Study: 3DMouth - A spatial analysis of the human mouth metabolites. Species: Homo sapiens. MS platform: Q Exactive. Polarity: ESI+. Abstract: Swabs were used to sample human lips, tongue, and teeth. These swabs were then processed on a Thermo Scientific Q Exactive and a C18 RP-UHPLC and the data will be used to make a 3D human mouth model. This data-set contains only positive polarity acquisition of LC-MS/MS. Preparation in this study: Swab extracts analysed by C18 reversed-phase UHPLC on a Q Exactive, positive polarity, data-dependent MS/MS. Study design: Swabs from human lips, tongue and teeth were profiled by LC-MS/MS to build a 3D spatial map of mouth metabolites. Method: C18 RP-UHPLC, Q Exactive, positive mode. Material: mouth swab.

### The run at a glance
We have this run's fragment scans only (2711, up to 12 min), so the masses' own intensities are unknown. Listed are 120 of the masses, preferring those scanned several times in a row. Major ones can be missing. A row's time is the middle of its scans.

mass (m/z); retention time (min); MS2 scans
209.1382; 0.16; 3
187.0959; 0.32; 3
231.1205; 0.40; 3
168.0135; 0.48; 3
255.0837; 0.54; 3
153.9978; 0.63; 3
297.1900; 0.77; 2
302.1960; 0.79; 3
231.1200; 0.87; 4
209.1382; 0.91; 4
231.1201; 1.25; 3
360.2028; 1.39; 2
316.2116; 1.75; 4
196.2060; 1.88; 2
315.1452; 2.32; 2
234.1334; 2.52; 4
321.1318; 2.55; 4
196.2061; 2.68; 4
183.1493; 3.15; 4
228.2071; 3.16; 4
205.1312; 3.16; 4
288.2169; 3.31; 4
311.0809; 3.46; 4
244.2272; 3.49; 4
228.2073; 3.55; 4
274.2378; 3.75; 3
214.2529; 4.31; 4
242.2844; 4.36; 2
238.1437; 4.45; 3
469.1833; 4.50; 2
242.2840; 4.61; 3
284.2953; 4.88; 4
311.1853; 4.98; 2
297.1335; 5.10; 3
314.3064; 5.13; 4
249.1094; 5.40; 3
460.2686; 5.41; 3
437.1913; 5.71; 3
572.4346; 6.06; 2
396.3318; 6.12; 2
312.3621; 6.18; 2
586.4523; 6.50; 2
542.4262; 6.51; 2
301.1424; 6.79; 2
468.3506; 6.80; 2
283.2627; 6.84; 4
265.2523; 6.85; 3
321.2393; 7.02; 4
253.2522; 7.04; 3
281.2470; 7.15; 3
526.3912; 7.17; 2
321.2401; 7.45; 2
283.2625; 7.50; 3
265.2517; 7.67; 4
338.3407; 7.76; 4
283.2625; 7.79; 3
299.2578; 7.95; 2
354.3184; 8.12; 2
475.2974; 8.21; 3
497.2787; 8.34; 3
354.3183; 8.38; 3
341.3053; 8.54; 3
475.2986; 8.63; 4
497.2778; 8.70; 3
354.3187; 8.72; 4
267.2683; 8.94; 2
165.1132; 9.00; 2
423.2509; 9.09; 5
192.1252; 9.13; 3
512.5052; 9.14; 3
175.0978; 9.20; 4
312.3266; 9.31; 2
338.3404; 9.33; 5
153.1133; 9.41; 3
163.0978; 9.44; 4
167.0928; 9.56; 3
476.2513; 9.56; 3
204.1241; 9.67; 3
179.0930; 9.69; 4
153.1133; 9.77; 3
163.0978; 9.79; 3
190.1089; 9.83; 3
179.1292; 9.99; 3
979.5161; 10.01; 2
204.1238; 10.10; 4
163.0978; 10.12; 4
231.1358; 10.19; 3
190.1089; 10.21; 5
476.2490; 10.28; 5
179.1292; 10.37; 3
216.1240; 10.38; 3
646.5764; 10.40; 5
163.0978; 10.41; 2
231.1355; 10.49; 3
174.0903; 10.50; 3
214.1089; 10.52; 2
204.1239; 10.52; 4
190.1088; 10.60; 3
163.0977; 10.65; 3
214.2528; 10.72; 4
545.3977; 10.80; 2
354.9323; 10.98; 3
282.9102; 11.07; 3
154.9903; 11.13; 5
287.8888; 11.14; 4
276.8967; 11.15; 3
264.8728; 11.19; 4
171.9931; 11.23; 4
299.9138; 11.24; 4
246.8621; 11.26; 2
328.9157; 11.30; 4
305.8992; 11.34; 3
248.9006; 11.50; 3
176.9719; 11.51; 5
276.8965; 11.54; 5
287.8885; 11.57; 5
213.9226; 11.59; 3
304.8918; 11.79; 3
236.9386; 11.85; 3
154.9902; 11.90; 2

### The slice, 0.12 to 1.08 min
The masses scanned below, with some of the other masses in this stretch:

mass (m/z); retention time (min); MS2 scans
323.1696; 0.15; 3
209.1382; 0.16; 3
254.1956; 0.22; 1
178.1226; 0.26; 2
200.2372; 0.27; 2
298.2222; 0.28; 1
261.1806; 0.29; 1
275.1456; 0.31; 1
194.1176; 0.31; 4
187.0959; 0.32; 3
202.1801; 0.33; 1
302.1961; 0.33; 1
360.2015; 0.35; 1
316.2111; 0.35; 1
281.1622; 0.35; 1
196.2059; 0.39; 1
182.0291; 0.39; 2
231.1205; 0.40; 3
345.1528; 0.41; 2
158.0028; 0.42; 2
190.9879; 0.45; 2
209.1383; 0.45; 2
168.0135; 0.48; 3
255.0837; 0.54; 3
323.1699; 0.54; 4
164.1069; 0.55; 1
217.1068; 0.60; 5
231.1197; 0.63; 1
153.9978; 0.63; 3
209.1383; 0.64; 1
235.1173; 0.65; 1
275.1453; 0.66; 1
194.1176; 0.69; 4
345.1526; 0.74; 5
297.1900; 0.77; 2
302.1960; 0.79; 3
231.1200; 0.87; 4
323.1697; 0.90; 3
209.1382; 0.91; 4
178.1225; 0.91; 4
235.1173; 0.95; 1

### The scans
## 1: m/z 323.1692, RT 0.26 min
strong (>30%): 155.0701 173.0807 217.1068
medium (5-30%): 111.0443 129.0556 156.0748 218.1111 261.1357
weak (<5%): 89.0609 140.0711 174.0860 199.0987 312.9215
Ion formula C14H27O8+; adduct and structure open. (p = 0.98). Class: Fatty Acyls.
Peaks: 89.0609 C4H9O2+; 111.0443 C6H7O2+; 129.0556 C6H9O3+ loss of C8H18O5; 155.0701 C8H11O3+; 173.0807 C8H13O4+ loss of C6H14O4; 217.1068 C10H17O5+ loss of C4H10O3; 261.1357 C12H21O6+ loss of C2H6O2

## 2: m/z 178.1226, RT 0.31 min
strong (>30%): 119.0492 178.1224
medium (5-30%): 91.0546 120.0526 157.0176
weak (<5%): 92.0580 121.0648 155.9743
Ion formula C11H16NO+; adduct and structure open. (p = 1.00).
Peaks: 91.0546 C7H7+ loss of C4H9NO; 119.0492 C8H7O+ loss of C3H9N; 178.1224 C11H16NO+ (precursor)

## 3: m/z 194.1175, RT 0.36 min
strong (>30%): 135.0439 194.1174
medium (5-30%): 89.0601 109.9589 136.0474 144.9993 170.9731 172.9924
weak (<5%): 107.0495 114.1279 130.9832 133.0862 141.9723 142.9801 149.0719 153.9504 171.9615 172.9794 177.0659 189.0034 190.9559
Ion formula C11H16NO2+; adduct and structure open. (p = 0.99).
Peaks: 107.0495 C7H7O+ loss of C4H9NO; 135.0439 C8H7O2+ loss of C3H9N; 194.1174 C11H16NO2+ (precursor)

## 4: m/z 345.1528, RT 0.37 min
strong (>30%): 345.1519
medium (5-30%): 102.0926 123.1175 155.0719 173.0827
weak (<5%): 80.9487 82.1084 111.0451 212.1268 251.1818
Ion formula C14H26NaO8+; adduct and structure open. Another ion of the same compound would help confirm this. (p = 0.94).
Peaks: 111.0451 C6H7O2+; 123.1175 C9H15+; 155.0719 C8H11O3+; 173.0827 C8H13O4+ loss of C6H13NaO4; 345.1519 C14H26NaO8+ (precursor)

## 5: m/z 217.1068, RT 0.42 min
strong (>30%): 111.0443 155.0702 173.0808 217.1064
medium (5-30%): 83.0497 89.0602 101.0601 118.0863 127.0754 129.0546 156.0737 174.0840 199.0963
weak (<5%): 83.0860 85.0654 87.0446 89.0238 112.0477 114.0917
Ion formula C10H17O5+; adduct and structure open. (p = 0.99).
Peaks: 83.0497 C5H7O+ loss of C5H10O4; 89.0602 C4H9O2+ loss of C6H8O3; 101.0601 C5H9O2+ loss of C5H8O3; 111.0443 C6H7O2+ loss of C4H10O3; 127.0754 C7H11O2+ loss of C3H6O3; 129.0546 C6H9O3+ loss of C4H8O2; 155.0702 C8H11O3+ loss of C2H6O2; 173.0808 C8H13O4+ loss of C2H4O; 199.0963 C10H15O4+ loss of H2O; 217.1064 C10H17O5+ (precursor)

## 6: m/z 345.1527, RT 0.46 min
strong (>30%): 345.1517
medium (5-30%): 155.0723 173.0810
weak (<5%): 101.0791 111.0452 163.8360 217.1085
Ion formula C14H26NaO8+; adduct and structure open. (p = 0.96). Class: Fatty Acyls. Another ion of the same compound would help confirm this.
Peaks: 111.0452 C6H7O2+; 155.0723 C8H11O3+; 173.0810 C8H13O4+ loss of C6H13NaO4; 217.1085 C10H17O5+ loss of C4H9NaO3; 345.1517 C14H26NaO8+ (precursor)

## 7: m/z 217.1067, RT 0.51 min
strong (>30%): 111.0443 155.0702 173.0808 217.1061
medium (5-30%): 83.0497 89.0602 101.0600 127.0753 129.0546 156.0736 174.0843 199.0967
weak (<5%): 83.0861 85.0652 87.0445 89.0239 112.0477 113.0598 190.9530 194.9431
Ion formula C10H17O5+; adduct and structure open. (p = 0.99).
Peaks: 83.0497 C5H7O+ loss of C5H10O4; 89.0602 C4H9O2+ loss of C6H8O3; 101.0600 C5H9O2+ loss of C5H8O3; 111.0443 C6H7O2+ loss of C4H10O3; 127.0753 C7H11O2+ loss of C3H6O3; 129.0546 C6H9O3+ loss of C4H8O2; 155.0702 C8H11O3+ loss of C2H6O2; 173.0808 C8H13O4+ loss of C2H4O; 199.0967 C10H15O4+ loss of H2O; 217.1061 C10H17O5+ (precursor)

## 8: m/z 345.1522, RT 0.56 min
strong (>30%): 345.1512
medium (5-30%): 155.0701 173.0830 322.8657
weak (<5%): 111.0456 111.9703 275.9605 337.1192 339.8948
Ion formula C14H26NaO8+; adduct and structure open. (p = 0.97). Class: Fatty Acyls. Another ion of the same compound would help confirm this.
Peaks: 111.0456 C6H7O2+; 155.0701 C8H11O3+; 173.0830 C8H13O4+ loss of C6H13NaO4; 345.1512 C14H26NaO8+ (precursor)

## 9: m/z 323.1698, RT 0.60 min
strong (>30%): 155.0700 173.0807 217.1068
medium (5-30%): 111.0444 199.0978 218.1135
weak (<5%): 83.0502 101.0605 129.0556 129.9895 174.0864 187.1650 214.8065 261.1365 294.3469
Ion formula C14H27O8+; adduct and structure open. (p = 0.98). Class: Fatty Acyls.
Peaks: 111.0444 C6H7O2+; 129.0556 C6H9O3+ loss of C8H18O5; 155.0700 C8H11O3+; 173.0807 C8H13O4+ loss of C6H14O4; 217.1068 C10H17O5+ loss of C4H10O3

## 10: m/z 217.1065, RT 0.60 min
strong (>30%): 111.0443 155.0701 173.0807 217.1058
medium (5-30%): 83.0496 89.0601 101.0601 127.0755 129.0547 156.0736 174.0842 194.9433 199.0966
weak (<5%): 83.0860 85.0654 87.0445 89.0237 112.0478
Ion formula C10H17O5+; adduct and structure open. (p = 0.99).
Peaks: 83.0496 C5H7O+ loss of C5H10O4; 89.0601 C4H9O2+ loss of C6H8O3; 101.0601 C5H9O2+ loss of C5H8O3; 111.0443 C6H7O2+ loss of C4H10O3; 127.0755 C7H11O2+ loss of C3H6O3; 129.0547 C6H9O3+ loss of C4H8O2; 155.0701 C8H11O3+ loss of C2H6O2; 173.0807 C8H13O4+ loss of C2H4O; 199.0966 C10H15O4+ loss of H2O; 217.1058 C10H17O5+ (precursor)

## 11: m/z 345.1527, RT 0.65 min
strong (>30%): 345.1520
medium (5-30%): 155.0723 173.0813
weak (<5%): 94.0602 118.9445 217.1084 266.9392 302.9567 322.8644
Ion formula C14H26NaO8+; adduct and structure open. (p = 0.95). Class: Fatty Acyls. Another ion of the same compound would help confirm this.
Peaks: 155.0723 C8H11O3+; 173.0813 C8H13O4+ loss of C6H13NaO4; 217.1084 C10H17O5+ loss of C4H9NaO3; 345.1520 C14H26NaO8+ (precursor)

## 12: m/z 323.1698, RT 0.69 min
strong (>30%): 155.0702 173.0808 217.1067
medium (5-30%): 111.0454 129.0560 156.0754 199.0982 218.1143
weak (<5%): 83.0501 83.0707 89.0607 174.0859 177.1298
Ion formula C14H27O8+; adduct and structure open. (p = 0.98). Class: Fatty Acyls.
Peaks: 111.0454 C6H7O2+; 129.0560 C6H9O3+ loss of C8H18O5; 155.0702 C8H11O3+; 173.0808 C8H13O4+ loss of C6H14O4; 217.1067 C10H17O5+ loss of C4H10O3

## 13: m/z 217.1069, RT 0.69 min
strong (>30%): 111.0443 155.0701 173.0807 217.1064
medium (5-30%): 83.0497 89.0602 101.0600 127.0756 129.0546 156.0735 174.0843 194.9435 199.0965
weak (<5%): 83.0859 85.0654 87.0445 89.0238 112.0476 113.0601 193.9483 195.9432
Ion formula C10H17O5+; adduct and structure open. (p = 0.99).
Peaks: 83.0497 C5H7O+ loss of C5H10O4; 89.0602 C4H9O2+ loss of C6H8O3; 101.0600 C5H9O2+ loss of C5H8O3; 111.0443 C6H7O2+ loss of C4H10O3; 127.0756 C7H11O2+ loss of C3H6O3; 129.0546 C6H9O3+ loss of C4H8O2; 155.0701 C8H11O3+ loss of C2H6O2; 173.0807 C8H13O4+ loss of C2H4O; 199.0965 C10H15O4+ loss of H2O; 217.1064 C10H17O5+ (precursor)

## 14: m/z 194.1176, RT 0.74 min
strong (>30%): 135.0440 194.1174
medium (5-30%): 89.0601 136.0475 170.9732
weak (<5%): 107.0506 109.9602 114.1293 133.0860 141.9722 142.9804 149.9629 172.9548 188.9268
Ion formula C11H16NO2+; adduct and structure open. (p = 0.99).
Peaks: 107.0506 C7H7O+ loss of C4H9NO; 135.0440 C8H7O2+ loss of C3H9N; 194.1174 C11H16NO2+ (precursor)

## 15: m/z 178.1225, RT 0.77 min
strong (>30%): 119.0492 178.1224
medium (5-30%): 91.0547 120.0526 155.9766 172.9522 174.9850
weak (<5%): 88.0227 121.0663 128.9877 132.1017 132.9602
Ion formula C11H16NO+; adduct and structure open. (p = 1.00).
Peaks: 91.0547 C7H7+ loss of C4H9NO; 119.0492 C8H7O+ loss of C3H9N; 178.1224 C11H16NO+ (precursor)

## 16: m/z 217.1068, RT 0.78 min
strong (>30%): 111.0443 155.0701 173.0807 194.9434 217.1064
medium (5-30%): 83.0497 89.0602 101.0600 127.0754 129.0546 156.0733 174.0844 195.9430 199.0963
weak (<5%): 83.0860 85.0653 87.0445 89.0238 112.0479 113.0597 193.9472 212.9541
Ion formula C10H17O5+; adduct and structure open. (p = 0.99).
Peaks: 83.0497 C5H7O+ loss of C5H10O4; 89.0602 C4H9O2+ loss of C6H8O3; 101.0600 C5H9O2+ loss of C5H8O3; 111.0443 C6H7O2+ loss of C4H10O3; 127.0754 C7H11O2+ loss of C3H6O3; 129.0546 C6H9O3+ loss of C4H8O2; 155.0701 C8H11O3+ loss of C2H6O2; 173.0807 C8H13O4+ loss of C2H4O; 199.0963 C10H15O4+ loss of H2O; 217.1064 C10H17O5+ (precursor)

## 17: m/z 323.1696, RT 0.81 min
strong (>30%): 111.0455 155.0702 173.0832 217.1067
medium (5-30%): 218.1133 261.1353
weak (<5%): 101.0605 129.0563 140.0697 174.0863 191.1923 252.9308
Ion formula C14H27O8+; adduct and structure open. (p = 0.98). Class: Fatty Acyls.
Peaks: 101.0605 C5H9O2+; 111.0455 C6H7O2+; 129.0563 C6H9O3+ loss of C8H18O5; 155.0702 C8H11O3+; 173.0832 C8H13O4+ loss of C6H14O4; 217.1067 C10H17O5+ loss of C4H10O3; 261.1353 C12H21O6+ loss of C2H6O2

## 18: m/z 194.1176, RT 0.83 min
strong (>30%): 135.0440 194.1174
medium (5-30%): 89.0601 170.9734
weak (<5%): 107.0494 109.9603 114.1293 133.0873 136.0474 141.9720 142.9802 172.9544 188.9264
Ion formula C11H16NO2+; adduct and structure open. (p = 0.99).
Peaks: 107.0494 C7H7O+ loss of C4H9NO; 135.0440 C8H7O2+ loss of C3H9N; 194.1174 C11H16NO2+ (precursor)

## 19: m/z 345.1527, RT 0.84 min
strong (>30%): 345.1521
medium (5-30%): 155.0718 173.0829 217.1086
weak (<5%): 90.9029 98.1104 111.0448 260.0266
Ion formula C14H26NaO8+; adduct and structure open. (p = 0.96). Class: Fatty Acyls. Another ion of the same compound would help confirm this.
Peaks: 111.0448 C6H7O2+; 155.0718 C8H11O3+; 173.0829 C8H13O4+ loss of C6H13NaO4; 217.1086 C10H17O5+ loss of C4H9NaO3; 345.1521 C14H26NaO8+ (precursor)

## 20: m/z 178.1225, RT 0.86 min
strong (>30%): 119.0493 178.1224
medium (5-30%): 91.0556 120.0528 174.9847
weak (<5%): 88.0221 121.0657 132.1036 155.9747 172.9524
Ion formula C11H16NO+; adduct and structure open. (p = 1.00).
Peaks: 91.0556 C7H7+ loss of C4H9NO; 119.0493 C8H7O+ loss of C3H9N; 178.1224 C11H16NO+ (precursor)

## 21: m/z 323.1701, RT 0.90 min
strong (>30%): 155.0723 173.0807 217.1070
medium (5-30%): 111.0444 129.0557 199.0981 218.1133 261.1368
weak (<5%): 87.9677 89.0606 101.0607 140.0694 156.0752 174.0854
Ion formula C14H27O8+; adduct and structure open. (p = 0.98). Class: Fatty Acyls.
Peaks: 111.0444 C6H7O2+; 129.0557 C6H9O3+ loss of C8H18O5; 155.0723 C8H11O3+; 173.0807 C8H13O4+ loss of C6H14O4; 217.1070 C10H17O5+ loss of C4H10O3; 261.1368 C12H21O6+ loss of C2H6O2

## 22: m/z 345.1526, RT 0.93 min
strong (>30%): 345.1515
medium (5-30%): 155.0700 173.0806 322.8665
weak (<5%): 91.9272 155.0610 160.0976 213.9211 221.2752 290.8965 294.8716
Ion formula C14H26NaO8+; adduct and structure open. (p = 0.96) Class: Fatty Acyls. Another ion of the same compound would help confirm this.

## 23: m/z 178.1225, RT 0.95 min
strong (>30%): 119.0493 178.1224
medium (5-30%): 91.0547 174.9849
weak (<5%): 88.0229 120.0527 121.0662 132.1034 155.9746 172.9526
Ion formula C11H16NO+; adduct and structure open. (p = 1.00).
Peaks: 91.0547 C7H7+ loss of C4H9NO; 119.0493 C8H7O+ loss of C3H9N; 121.0662 C8H9O+ loss of C3H7N; 178.1224 C11H16NO+ (precursor)

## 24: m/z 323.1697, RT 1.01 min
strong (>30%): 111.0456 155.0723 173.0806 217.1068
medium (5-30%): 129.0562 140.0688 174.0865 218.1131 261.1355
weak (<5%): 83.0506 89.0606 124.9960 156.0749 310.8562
Ion formula C14H27O8+; adduct and structure open. (p = 0.98). Class: Fatty Acyls.
Peaks: 89.0606 C4H9O2+; 111.0456 C6H7O2+; 129.0562 C6H9O3+ loss of C8H18O5; 155.0723 C8H11O3+; 173.0806 C8H13O4+ loss of C6H14O4; 217.1068 C10H17O5+ loss of C4H10O3; 261.1355 C12H21O6+ loss of C2H6O2

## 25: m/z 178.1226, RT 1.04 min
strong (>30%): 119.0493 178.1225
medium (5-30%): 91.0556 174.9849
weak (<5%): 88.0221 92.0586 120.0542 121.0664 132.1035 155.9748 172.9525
Ion formula C11H16NO+; adduct and structure open. (p = 1.00).
Peaks: 91.0556 C7H7+ loss of C4H9NO; 119.0493 C8H7O+ loss of C3H9N; 178.1225 C11H16NO+ (precursor)

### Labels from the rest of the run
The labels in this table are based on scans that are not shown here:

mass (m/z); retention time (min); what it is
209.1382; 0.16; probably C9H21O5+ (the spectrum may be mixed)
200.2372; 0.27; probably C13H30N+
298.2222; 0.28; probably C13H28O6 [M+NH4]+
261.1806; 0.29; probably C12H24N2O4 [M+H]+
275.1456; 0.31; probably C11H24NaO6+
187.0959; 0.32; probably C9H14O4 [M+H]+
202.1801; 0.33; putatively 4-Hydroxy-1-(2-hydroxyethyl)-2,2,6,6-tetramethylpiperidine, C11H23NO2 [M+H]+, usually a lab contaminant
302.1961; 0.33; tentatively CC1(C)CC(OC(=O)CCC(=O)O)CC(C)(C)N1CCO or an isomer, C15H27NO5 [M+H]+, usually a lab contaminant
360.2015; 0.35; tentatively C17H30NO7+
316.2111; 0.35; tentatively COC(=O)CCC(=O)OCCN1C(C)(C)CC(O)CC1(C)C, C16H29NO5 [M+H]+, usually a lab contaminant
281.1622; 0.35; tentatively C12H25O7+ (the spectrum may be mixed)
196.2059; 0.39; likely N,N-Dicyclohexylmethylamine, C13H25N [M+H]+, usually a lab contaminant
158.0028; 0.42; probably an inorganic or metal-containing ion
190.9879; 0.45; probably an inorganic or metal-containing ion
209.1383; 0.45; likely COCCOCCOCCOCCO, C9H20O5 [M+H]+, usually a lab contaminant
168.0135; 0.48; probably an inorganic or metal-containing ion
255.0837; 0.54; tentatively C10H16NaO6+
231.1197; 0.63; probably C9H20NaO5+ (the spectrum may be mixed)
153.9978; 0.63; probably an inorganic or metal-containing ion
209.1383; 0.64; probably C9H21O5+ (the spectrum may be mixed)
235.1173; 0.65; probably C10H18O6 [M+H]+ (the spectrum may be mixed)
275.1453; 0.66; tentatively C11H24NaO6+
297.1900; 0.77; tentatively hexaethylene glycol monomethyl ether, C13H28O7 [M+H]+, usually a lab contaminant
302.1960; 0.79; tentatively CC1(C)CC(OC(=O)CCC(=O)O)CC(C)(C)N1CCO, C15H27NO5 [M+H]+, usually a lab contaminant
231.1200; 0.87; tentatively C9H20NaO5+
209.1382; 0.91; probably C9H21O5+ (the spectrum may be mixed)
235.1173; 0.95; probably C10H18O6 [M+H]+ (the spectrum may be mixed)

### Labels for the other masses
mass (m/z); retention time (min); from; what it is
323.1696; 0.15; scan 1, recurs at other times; C14H27O8+ (perhaps background, or a peak's tail)
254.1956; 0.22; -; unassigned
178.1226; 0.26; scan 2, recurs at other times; C11H16NO+ (perhaps background, or a peak's tail)
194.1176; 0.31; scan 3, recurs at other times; C11H16NO2+ (perhaps background, or a peak's tail)
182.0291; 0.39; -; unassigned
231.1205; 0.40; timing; probably [M+Na]+ of the molecule that gives 209.1383 (likely COCCOCCOCCOCCO), usually a lab contaminant
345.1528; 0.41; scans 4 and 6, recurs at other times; probably C14H26NaO8+ (perhaps background, or a peak's tail)
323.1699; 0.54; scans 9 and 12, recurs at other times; C14H27O8+ (perhaps background, or a peak's tail)
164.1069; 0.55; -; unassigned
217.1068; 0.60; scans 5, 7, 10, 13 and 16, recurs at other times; C10H17O5+ (perhaps background, or a peak's tail)
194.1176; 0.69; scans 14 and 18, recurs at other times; C11H16NO2+ (perhaps background, or a peak's tail)
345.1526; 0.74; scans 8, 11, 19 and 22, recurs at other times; probably C14H26NaO8+ (perhaps background, or a peak's tail)
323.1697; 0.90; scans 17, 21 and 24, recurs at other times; C14H27O8+ (perhaps background, or a peak's tail)
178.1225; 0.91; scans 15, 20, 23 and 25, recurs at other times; C11H16NO+ (perhaps background, or a peak's tail)

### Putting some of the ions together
- At 0.45 min, 2 masses probably come from one molecule, likely COCCOCCOCCOCCO (C9H20O5), usually a lab contaminant: 209.1383 [M+H]+ and 231.1205 [M+Na]+.